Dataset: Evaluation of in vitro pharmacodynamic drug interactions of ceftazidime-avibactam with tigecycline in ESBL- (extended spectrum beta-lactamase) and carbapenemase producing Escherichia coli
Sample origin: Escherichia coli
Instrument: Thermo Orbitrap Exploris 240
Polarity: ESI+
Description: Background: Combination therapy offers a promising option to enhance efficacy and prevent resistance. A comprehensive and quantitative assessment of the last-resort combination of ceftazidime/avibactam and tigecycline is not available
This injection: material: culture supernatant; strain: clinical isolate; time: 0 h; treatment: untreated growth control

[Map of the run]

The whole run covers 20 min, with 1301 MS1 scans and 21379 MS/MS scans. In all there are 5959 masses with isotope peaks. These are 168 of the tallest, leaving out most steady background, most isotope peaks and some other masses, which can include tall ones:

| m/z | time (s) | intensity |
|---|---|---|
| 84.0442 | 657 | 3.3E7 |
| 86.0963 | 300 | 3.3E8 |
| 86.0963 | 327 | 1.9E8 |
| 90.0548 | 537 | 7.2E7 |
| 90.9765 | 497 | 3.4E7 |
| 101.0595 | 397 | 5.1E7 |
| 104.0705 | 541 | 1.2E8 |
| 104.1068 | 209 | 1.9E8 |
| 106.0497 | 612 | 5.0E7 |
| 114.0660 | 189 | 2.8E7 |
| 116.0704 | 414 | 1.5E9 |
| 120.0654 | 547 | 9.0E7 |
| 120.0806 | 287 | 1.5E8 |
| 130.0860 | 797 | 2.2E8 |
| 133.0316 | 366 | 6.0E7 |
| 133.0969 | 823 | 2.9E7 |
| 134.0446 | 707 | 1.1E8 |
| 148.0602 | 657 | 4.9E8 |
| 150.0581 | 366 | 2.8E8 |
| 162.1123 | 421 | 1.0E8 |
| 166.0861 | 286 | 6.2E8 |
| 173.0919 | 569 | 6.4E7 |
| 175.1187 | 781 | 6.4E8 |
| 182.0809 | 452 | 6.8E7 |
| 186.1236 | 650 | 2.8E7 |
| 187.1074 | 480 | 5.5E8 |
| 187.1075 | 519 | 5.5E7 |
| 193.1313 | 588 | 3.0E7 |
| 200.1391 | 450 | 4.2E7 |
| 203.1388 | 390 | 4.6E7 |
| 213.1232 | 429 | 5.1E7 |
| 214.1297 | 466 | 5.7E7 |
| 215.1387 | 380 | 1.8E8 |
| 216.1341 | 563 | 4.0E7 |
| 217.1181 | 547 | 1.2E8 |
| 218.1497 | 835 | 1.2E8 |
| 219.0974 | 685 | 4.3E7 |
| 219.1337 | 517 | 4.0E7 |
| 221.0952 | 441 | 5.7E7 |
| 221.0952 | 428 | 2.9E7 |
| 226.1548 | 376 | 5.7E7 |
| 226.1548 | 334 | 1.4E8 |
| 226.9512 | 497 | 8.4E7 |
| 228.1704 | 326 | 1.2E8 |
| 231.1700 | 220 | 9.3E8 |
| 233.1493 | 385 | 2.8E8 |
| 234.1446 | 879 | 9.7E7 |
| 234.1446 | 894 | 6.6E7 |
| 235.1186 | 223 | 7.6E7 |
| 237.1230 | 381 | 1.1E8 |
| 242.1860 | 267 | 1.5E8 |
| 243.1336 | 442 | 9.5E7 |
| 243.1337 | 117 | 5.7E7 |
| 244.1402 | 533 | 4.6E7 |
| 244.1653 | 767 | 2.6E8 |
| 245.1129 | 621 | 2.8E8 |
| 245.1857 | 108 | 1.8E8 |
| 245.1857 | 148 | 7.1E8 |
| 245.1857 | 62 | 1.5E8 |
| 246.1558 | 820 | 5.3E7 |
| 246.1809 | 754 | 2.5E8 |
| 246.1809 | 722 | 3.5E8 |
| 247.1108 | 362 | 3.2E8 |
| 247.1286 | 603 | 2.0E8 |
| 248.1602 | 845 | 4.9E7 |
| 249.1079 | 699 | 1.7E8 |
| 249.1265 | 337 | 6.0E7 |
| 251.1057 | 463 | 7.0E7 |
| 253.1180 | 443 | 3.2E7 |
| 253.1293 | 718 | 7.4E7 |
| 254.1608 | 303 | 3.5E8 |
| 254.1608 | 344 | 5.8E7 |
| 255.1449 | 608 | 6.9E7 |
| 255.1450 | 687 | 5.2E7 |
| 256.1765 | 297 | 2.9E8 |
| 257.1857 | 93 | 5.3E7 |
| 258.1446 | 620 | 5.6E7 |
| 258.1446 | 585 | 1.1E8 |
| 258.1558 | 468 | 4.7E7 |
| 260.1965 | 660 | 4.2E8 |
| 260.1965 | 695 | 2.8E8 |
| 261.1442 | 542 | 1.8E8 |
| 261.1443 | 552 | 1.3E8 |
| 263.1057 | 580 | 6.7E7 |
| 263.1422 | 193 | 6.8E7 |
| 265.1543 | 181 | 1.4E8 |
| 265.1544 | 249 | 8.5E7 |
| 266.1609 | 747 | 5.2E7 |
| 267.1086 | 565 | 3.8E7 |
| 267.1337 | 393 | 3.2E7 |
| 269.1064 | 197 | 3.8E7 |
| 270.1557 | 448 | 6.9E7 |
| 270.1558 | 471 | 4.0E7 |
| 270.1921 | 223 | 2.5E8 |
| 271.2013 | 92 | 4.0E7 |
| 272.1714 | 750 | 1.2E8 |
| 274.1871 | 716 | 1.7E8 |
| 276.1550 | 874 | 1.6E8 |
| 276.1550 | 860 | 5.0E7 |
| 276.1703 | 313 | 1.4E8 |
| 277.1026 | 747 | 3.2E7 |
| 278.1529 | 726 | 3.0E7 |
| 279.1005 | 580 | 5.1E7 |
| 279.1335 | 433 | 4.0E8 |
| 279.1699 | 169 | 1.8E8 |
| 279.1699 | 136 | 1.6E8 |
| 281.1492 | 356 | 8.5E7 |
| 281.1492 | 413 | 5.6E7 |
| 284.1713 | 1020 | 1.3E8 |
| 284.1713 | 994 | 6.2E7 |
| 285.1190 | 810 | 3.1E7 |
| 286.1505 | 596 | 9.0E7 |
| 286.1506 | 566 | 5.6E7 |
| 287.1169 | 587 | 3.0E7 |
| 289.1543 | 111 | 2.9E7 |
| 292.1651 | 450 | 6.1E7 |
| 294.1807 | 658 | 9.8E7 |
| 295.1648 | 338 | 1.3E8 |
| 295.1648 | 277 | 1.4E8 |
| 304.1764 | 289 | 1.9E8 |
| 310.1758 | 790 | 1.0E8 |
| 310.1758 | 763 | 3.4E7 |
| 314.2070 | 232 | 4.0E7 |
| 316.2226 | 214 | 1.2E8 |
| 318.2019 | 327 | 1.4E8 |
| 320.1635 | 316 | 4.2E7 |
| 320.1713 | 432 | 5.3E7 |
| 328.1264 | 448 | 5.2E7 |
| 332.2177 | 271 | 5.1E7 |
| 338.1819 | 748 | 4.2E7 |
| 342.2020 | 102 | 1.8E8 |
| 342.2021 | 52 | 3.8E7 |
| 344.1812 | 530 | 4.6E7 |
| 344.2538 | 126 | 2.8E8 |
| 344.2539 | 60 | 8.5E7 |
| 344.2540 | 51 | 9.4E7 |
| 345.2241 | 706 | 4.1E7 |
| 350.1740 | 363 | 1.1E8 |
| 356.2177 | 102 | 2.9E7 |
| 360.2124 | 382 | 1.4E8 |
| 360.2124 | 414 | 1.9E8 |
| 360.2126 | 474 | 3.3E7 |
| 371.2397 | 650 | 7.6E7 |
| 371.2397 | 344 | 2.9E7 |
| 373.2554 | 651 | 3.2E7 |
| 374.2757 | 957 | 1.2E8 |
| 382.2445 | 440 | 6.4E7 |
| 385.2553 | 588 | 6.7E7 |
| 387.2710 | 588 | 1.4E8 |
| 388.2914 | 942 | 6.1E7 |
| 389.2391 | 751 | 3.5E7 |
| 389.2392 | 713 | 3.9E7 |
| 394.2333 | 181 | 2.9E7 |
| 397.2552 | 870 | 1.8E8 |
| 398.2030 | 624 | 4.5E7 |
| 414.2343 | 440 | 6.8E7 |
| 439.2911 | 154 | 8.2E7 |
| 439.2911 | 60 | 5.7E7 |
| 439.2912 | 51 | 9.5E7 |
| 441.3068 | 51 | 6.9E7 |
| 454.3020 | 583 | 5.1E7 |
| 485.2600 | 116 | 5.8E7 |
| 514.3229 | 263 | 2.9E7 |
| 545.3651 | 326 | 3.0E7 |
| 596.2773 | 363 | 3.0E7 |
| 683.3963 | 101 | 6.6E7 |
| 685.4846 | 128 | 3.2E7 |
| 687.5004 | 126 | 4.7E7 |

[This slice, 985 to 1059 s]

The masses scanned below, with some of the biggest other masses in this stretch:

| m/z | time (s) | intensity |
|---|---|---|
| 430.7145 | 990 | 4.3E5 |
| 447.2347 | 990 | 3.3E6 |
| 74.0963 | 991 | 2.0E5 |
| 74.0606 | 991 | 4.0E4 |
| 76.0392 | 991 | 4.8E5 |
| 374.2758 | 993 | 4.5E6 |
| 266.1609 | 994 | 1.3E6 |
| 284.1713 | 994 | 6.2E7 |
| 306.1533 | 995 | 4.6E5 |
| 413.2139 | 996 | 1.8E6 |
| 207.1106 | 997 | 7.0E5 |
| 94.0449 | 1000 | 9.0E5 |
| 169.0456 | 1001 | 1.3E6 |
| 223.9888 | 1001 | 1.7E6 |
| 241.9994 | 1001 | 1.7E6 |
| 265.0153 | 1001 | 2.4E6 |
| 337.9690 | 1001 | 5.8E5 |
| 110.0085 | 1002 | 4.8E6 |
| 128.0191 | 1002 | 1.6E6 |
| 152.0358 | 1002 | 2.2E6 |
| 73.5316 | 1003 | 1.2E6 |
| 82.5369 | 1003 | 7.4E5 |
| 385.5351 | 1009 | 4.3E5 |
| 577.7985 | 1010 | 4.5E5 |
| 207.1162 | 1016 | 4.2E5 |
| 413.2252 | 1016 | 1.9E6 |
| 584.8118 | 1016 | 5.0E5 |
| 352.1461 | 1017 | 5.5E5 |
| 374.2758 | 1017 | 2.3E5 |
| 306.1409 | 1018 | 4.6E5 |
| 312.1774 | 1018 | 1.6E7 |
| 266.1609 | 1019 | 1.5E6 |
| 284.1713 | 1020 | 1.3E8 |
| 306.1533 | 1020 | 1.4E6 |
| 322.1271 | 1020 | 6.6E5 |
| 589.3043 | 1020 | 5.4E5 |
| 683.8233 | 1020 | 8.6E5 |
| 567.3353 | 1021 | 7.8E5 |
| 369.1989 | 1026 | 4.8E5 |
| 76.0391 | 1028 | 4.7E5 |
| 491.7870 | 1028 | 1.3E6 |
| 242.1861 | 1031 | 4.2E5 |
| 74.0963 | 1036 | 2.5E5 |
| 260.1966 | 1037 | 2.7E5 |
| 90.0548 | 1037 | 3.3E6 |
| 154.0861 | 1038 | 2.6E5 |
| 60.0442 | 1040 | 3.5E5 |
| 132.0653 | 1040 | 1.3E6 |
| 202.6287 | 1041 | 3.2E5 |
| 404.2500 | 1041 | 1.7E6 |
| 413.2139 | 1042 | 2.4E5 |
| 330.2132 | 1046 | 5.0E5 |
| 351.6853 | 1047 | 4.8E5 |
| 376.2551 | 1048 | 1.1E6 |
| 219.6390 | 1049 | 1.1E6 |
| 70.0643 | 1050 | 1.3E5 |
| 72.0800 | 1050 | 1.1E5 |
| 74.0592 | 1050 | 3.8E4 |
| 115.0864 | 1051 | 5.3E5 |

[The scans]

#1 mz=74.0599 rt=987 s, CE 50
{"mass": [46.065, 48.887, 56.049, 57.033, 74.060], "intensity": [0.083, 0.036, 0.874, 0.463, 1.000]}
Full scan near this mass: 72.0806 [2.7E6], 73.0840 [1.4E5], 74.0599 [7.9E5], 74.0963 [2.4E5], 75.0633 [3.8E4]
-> C3H8NO+; most likely C3H7NO as [M+H]+. No structure assigned. (p = 0.89).
Peak assignments: m/z 46.065 C2H8N+; m/z 56.049 C3H6N+; m/z 57.033 C3H5O+; m/z 74.060 C3H8NO+ (precursor)
Structure candidates for C3H7NO [M+H]+, most likely first: Aminoacetone, CC(=O)CN (39%); Propanamide, CCC(N)=O (9%); 2-aminoprop-2-en-1-ol, C=C(N)CO (3%); none of these (49%)

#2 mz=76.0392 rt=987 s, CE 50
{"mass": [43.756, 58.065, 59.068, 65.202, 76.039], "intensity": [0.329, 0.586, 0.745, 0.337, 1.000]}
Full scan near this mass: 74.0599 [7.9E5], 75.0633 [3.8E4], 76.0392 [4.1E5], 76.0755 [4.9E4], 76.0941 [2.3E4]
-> Best ion formula, uncertain: C2H6NO2+. Much of the strong signal is not assigned to this ion.

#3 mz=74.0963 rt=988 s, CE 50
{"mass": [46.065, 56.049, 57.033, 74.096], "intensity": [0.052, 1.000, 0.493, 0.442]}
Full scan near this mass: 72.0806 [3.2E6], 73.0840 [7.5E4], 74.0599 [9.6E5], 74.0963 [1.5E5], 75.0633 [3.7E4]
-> Best ion formula, uncertain: C4H12N+. The spectrum may be mixed.

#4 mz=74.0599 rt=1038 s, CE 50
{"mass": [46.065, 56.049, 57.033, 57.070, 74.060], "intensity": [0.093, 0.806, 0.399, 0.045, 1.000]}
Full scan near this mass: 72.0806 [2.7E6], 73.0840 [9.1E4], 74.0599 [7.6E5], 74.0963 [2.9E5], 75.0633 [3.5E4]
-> C3H8NO+; most likely C3H7NO as [M+H]+. No structure assigned. (p = 0.89).
Peak assignments: m/z 46.065 C2H8N+; m/z 56.049 C3H6N+; m/z 57.033 C3H5O+; m/z 74.060 C3H8NO+ (precursor)
Structure candidates for C3H7NO [M+H]+, most likely first: Aminoacetone, CC(=O)CN (39%); Propanamide, CCC(N)=O (9%); 2-aminoprop-2-en-1-ol, C=C(N)CO (3%); none of these (49%)

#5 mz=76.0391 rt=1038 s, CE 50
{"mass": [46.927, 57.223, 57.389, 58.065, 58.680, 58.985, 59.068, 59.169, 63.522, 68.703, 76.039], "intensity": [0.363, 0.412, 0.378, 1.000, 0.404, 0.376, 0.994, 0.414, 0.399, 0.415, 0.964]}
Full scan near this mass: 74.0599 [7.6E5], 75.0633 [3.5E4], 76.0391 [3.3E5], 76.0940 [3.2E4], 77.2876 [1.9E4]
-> Best ion formula, uncertain: C2H6NO2+. Much of the strong signal is not assigned to this ion.

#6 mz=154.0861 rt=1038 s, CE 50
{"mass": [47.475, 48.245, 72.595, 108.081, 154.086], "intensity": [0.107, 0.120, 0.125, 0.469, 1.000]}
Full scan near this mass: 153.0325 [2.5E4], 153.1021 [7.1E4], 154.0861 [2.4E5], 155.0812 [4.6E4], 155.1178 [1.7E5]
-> Ion formula C8H12NO2+; adduct and structure open. This scan alone may not settle the call. (p = 0.98).
Peak assignments: m/z 108.081 C7H10N+; m/z 154.086 C8H12NO2+ (precursor)

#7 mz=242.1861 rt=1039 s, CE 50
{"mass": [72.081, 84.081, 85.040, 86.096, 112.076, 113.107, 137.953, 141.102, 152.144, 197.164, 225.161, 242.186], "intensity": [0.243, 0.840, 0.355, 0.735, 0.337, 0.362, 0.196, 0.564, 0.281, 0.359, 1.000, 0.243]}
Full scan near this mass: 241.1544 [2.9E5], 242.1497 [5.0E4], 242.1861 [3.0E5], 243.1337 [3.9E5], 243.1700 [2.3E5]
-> C12H24N3O2+; most likely C12H23N3O2 as [M+H]+. No structure assigned. (p = 0.74).
Peak assignments: m/z 72.081 C4H10N+; m/z 84.081 C5H10N+; m/z 85.040 C3H5N2O+; m/z 86.096 C5H12N+; m/z 112.076 C6H10NO+; m/z 113.107 C6H13N2+; m/z 141.102 C7H13N2O+; m/z 152.144 C10H18N+; m/z 197.164 C11H21N2O+; m/z 242.186 C12H24N3O2+ (precursor)
Structure candidates for C12H23N3O2 [M+H]+, most likely first: 3-(4-aminobutyl)-6-(2-methylpropyl)piperazine-2,5-dione, CC(C)CC1NC(=O)C(CCCCN)NC1=O (34%); 3-(4-aminobutyl)-6-[(2S)-butan-2-yl]piperazine-2,5-dione, CCC(C)C1NC(=O)C(CCCCN)NC1=O (in silico) (12%); none of these (54%)

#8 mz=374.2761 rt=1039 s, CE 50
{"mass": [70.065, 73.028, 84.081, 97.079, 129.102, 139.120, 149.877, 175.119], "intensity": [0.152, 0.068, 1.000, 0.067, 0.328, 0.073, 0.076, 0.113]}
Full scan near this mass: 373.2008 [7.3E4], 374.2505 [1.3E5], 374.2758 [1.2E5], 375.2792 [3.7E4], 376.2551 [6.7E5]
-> C17H36N5O4+; most likely C17H35N5O4 as [M+H]+. No structure assigned. (p = 0.85) The spectrum may be mixed.
Peak assignments: m/z 70.065 C4H8N+; m/z 73.028 C3H5O2+; m/z 84.081 C5H10N+; m/z 129.102 C6H13N2O+; m/z 175.119 C6H15N4O2+
Structure candidates for C17H35N5O4 [M+H]+, most likely first: Lys-Lys-Val, CC(C)C(NC(=O)C(CCCCN)NC(=O)C(N)CCCCN)C(=O)O (21%); lysylvalyllysine, CC(C)C(NC(=O)C(N)CCCCN)C(=O)NC(CCCCN)C(=O)O (9%); none of these (70%)

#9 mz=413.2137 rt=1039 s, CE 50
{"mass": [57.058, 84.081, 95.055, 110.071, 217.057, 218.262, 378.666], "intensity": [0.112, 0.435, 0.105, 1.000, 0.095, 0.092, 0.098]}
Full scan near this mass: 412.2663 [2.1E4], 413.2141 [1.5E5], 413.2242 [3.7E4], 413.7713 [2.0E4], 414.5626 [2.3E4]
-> Best ion formula, uncertain: C17H29N6O6+. (p = 0.57).
Peak assignments: m/z 84.081 C5H10N+; m/z 110.071 C5H8N3+; m/z 217.057 C6H9N4O5+
Structure candidates for C17H28N6O6 [M+H]+, most likely first: histidylglutamyllysine, NCCCCC(NC(=O)C(CCC(=O)O)NC(=O)C(N)Cc1cnc[nH]1)C(=O)O (20%); NCCCCC(NC(=O)C(Cc1cnc[nH]1)NC(=O)C(N)CCC(=O)O)C(=O)O (4%); none of these (76%)

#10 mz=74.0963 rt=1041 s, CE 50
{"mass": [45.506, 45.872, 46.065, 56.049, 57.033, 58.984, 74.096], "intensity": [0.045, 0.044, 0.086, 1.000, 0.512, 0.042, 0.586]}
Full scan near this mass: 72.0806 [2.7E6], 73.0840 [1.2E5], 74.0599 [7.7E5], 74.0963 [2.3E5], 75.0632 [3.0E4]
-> Ion formula C4H12N+; adduct and structure open. This scan alone may not settle the call. The spectrum may be mixed.

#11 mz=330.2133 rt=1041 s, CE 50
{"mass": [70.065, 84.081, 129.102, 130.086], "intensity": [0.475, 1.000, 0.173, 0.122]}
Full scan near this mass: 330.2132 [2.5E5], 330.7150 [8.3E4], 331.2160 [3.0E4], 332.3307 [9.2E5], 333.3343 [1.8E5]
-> C14H28N5O4+; most likely C14H27N5O4 as [M+H]+. No structure assigned. (p = 0.77).
Peak assignments: m/z 70.065 C4H8N+; m/z 84.081 C5H10N+; m/z 129.102 C6H13N2O+; m/z 130.086 C6H12NO2+

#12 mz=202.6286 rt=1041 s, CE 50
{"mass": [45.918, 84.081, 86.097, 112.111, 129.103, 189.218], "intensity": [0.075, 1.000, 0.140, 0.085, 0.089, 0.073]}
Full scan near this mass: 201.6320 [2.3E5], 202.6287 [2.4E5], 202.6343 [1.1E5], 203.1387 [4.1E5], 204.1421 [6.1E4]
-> No annotation.

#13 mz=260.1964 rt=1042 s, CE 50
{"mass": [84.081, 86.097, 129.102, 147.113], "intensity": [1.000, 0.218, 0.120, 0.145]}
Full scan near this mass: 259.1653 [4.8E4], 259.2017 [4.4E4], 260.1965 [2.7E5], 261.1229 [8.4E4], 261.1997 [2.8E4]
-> [M+H]+ of C12H25N3O3; a weak lead is H-Lys-Leu-OH, CC(C)CC(NC(=O)C(N)CCCCN)C(=O)O or something close to it. (p = 0.57). Class: Carboxylic acids and derivatives.
Peak assignments: m/z 84.081 C5H10N+; m/z 86.097 C5H12N+; m/z 129.102 C6H13N2O+; m/z 147.113 C6H15N2O2+

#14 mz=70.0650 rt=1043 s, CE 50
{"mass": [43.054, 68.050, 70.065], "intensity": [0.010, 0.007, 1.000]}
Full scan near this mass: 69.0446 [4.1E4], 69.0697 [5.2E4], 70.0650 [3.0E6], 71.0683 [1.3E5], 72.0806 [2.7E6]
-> Comes out with scan 11, whose fragments include this mass, so it may be a piece formed before the scan. Without that clue: Ion formula C4H8N+; adduct and structure open. (p = 0.99).
Peak assignments: m/z 43.054 C3H7+; m/z 70.065 C4H8N+ (precursor)

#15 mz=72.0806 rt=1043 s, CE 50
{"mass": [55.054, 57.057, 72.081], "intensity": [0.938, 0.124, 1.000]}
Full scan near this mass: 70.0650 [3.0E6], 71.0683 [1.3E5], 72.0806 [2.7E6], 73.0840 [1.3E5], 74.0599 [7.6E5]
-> Ion formula C4H10N+; adduct and structure open. May be an in-source fragment. (p = 1.00).
Peak assignments: m/z 55.054 C4H7+; m/z 72.081 C4H10N+ (precursor)

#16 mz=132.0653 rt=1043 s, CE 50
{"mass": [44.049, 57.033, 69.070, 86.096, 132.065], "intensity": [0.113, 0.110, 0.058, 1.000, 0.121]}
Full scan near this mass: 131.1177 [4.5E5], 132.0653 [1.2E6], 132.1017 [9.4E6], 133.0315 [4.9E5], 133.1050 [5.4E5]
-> Ion formula C5H10NO3+; adduct and structure open. Much of the strong signal is not assigned to this ion. The spectrum may be mixed.

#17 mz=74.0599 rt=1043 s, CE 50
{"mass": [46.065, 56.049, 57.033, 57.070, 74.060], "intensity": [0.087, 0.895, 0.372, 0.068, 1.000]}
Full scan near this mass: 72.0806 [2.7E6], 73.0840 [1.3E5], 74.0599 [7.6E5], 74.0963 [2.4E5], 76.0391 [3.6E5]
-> C3H8NO+; most likely C3H7NO as [M+H]+. No structure assigned. (p = 0.89).
Peak assignments: m/z 46.065 C2H8N+; m/z 56.049 C3H6N+; m/z 57.033 C3H5O+; m/z 74.060 C3H8NO+ (precursor)
Structure candidates for C3H7NO [M+H]+, most likely first: Aminoacetone, CC(=O)CN (39%); Propanamide, CCC(N)=O (9%); 2-aminoprop-2-en-1-ol, C=C(N)CO (3%); none of these (49%)

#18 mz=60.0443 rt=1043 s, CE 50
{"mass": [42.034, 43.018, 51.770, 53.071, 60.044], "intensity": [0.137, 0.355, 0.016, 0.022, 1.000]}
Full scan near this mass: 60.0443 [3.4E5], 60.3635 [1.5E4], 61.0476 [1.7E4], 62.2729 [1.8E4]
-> Ion formula C2H6NO+; adduct and structure open. (p = 1.00).
Peak assignments: m/z 42.034 C2H4N+; m/z 43.018 C2H3O+; m/z 60.044 C2H6NO+ (precursor)
Structure candidates for C2H5NO [M+H]+, most likely first: N-Methylformamide, CNC=O (19%); Aminoacetaldehyde, NCC=O (3%); Acetamide, CC(N)=O (3%); none of these (75%)

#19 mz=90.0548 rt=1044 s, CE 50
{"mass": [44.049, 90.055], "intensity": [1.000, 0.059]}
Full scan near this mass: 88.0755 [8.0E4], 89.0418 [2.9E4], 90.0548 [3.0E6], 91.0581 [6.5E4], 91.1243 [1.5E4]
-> Tentatively Alanine, CC(N)C(=O)O (C3H7NO2, [M+H]+). (p = 0.51). Class: Carboxylic acids and derivatives.
Peak assignments: m/z 44.049 C2H6N+; m/z 90.055 C3H8NO2+ (precursor)
Structure candidates for C3H7NO2 [M+H]+, most likely first: Alanine, CC(N)C(=O)O (51%); Sarcosine, CNCC(=O)O (13%); none of these (36%)

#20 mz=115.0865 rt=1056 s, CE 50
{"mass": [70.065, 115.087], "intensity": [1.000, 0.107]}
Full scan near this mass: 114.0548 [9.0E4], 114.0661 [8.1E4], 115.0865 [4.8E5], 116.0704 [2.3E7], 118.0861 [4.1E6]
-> Ion formula C5H11N2O+; adduct and structure open. (p = 0.98). Class: Carboxylic acids and derivatives. This scan alone may not settle the call.
Peak assignments: m/z 70.065 C4H8N+; m/z 115.087 C5H11N2O+ (precursor)

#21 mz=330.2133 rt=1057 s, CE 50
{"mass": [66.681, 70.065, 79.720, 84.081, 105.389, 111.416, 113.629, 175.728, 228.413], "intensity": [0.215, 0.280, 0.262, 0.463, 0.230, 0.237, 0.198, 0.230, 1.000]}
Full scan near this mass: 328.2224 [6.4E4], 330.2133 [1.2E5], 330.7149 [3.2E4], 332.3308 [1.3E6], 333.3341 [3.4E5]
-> Best ion formula, uncertain: C14H28N5O4+. Much of the strong signal is not assigned to this ion.

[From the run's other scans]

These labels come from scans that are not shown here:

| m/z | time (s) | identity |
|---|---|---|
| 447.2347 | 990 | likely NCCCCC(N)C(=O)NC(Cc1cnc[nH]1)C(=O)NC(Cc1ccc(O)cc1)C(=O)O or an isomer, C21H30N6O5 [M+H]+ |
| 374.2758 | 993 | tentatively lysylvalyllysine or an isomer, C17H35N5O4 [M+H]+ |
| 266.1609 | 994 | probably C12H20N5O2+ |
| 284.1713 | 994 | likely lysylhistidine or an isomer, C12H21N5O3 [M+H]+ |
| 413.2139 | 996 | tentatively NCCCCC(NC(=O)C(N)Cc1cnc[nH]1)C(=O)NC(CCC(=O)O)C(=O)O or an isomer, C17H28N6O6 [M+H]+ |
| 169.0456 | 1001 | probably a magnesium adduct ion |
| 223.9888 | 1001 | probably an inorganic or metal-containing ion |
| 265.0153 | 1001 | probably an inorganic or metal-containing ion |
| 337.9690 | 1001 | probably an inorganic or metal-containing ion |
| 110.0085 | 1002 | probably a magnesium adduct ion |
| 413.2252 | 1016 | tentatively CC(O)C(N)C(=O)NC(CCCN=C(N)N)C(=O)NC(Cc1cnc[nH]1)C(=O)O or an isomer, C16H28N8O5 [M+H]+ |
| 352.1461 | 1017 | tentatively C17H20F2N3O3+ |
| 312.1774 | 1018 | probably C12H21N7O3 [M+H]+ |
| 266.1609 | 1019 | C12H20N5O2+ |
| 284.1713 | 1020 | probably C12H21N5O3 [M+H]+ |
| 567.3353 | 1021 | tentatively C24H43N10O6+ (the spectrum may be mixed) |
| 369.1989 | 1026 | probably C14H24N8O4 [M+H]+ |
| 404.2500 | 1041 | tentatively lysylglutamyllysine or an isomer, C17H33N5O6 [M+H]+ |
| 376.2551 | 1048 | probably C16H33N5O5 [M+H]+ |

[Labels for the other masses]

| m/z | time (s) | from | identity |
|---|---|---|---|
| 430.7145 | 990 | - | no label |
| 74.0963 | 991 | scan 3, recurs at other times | tentatively C4H12N+ (the spectrum may be mixed) (perhaps background, or a peak's tail) |
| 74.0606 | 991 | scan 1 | probably C3H7NO [M+H]+ |
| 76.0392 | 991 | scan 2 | tentatively C2H6NO2+ (the spectrum may be mixed) |
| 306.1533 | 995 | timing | probably [M+Na]+ of the molecule that gives 284.1713 (likely lysylhistidine or an isomer) |
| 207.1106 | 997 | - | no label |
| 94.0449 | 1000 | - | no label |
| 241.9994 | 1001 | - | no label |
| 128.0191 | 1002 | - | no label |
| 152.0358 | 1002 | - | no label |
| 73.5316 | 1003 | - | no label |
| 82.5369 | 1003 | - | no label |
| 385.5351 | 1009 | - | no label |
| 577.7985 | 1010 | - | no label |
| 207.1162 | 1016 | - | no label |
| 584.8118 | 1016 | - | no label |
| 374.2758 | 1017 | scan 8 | probably C17H35N5O4 [M+H]+ (the spectrum may be mixed) |
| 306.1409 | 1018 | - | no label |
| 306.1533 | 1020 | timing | probably [M+Na]+ of the molecule that gives 284.1713 (C12H21N5O3) |
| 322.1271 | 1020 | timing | probably [M+K]+ of the molecule that gives 284.1713 (C12H21N5O3) |
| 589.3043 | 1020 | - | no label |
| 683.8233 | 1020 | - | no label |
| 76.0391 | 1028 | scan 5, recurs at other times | tentatively C2H6NO2+ (the spectrum may be mixed) (perhaps background, or a peak's tail) |
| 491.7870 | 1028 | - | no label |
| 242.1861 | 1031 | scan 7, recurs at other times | probably C12H23N3O2 [M+H]+ (perhaps background, or a peak's tail) |
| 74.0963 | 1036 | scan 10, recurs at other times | probably C4H12N+ (the spectrum may be mixed) (perhaps background, or a peak's tail) |
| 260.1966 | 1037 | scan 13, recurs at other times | tentatively H-Lys-Leu-OH or an isomer, C12H25N3O3 [M+H]+ (perhaps background, or a peak's tail) |
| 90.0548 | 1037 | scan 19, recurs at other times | tentatively Alanine, C3H7NO2 [M+H]+ (perhaps background, or a peak's tail) |
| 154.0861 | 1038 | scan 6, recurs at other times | probably C8H12NO2+ (perhaps background, or a peak's tail) |
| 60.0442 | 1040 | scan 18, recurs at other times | C2H6NO+ (perhaps background, or a peak's tail) |
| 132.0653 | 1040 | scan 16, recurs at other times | probably C5H10NO3+ (the spectrum may be mixed) (perhaps background, or a peak's tail) |
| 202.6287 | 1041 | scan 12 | no label |
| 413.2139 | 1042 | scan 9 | tentatively C17H29N6O6+ |
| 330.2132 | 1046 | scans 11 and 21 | probably C14H27N5O4 [M+H]+ |
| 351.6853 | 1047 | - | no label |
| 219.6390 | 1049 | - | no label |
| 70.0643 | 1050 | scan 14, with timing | C4H8N+, probably an in-source fragment of the molecule that gives 330.2132 (C14H27N5O4) |
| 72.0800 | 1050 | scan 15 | C4H10N+ |
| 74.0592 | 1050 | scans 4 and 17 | probably C3H7NO [M+H]+ |
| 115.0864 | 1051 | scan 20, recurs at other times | probably C5H11N2O+ (perhaps background, or a peak's tail) |

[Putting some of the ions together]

- At 994 s, 2 masses probably come from one molecule, likely lysylhistidine or an isomer (C12H21N5O3): 284.1713 [M+H]+ and 306.1533 [M+Na]+.
- At 1020 s, 3 masses probably come from one molecule, C12H21N5O3: 284.1713 [M+H]+, 306.1533 [M+Na]+ and 322.1271 [M+K]+.
- At 1046 s, 2 masses probably come from one molecule, C14H27N5O4: 330.2132 [M+H]+ and 70.0643 fragment.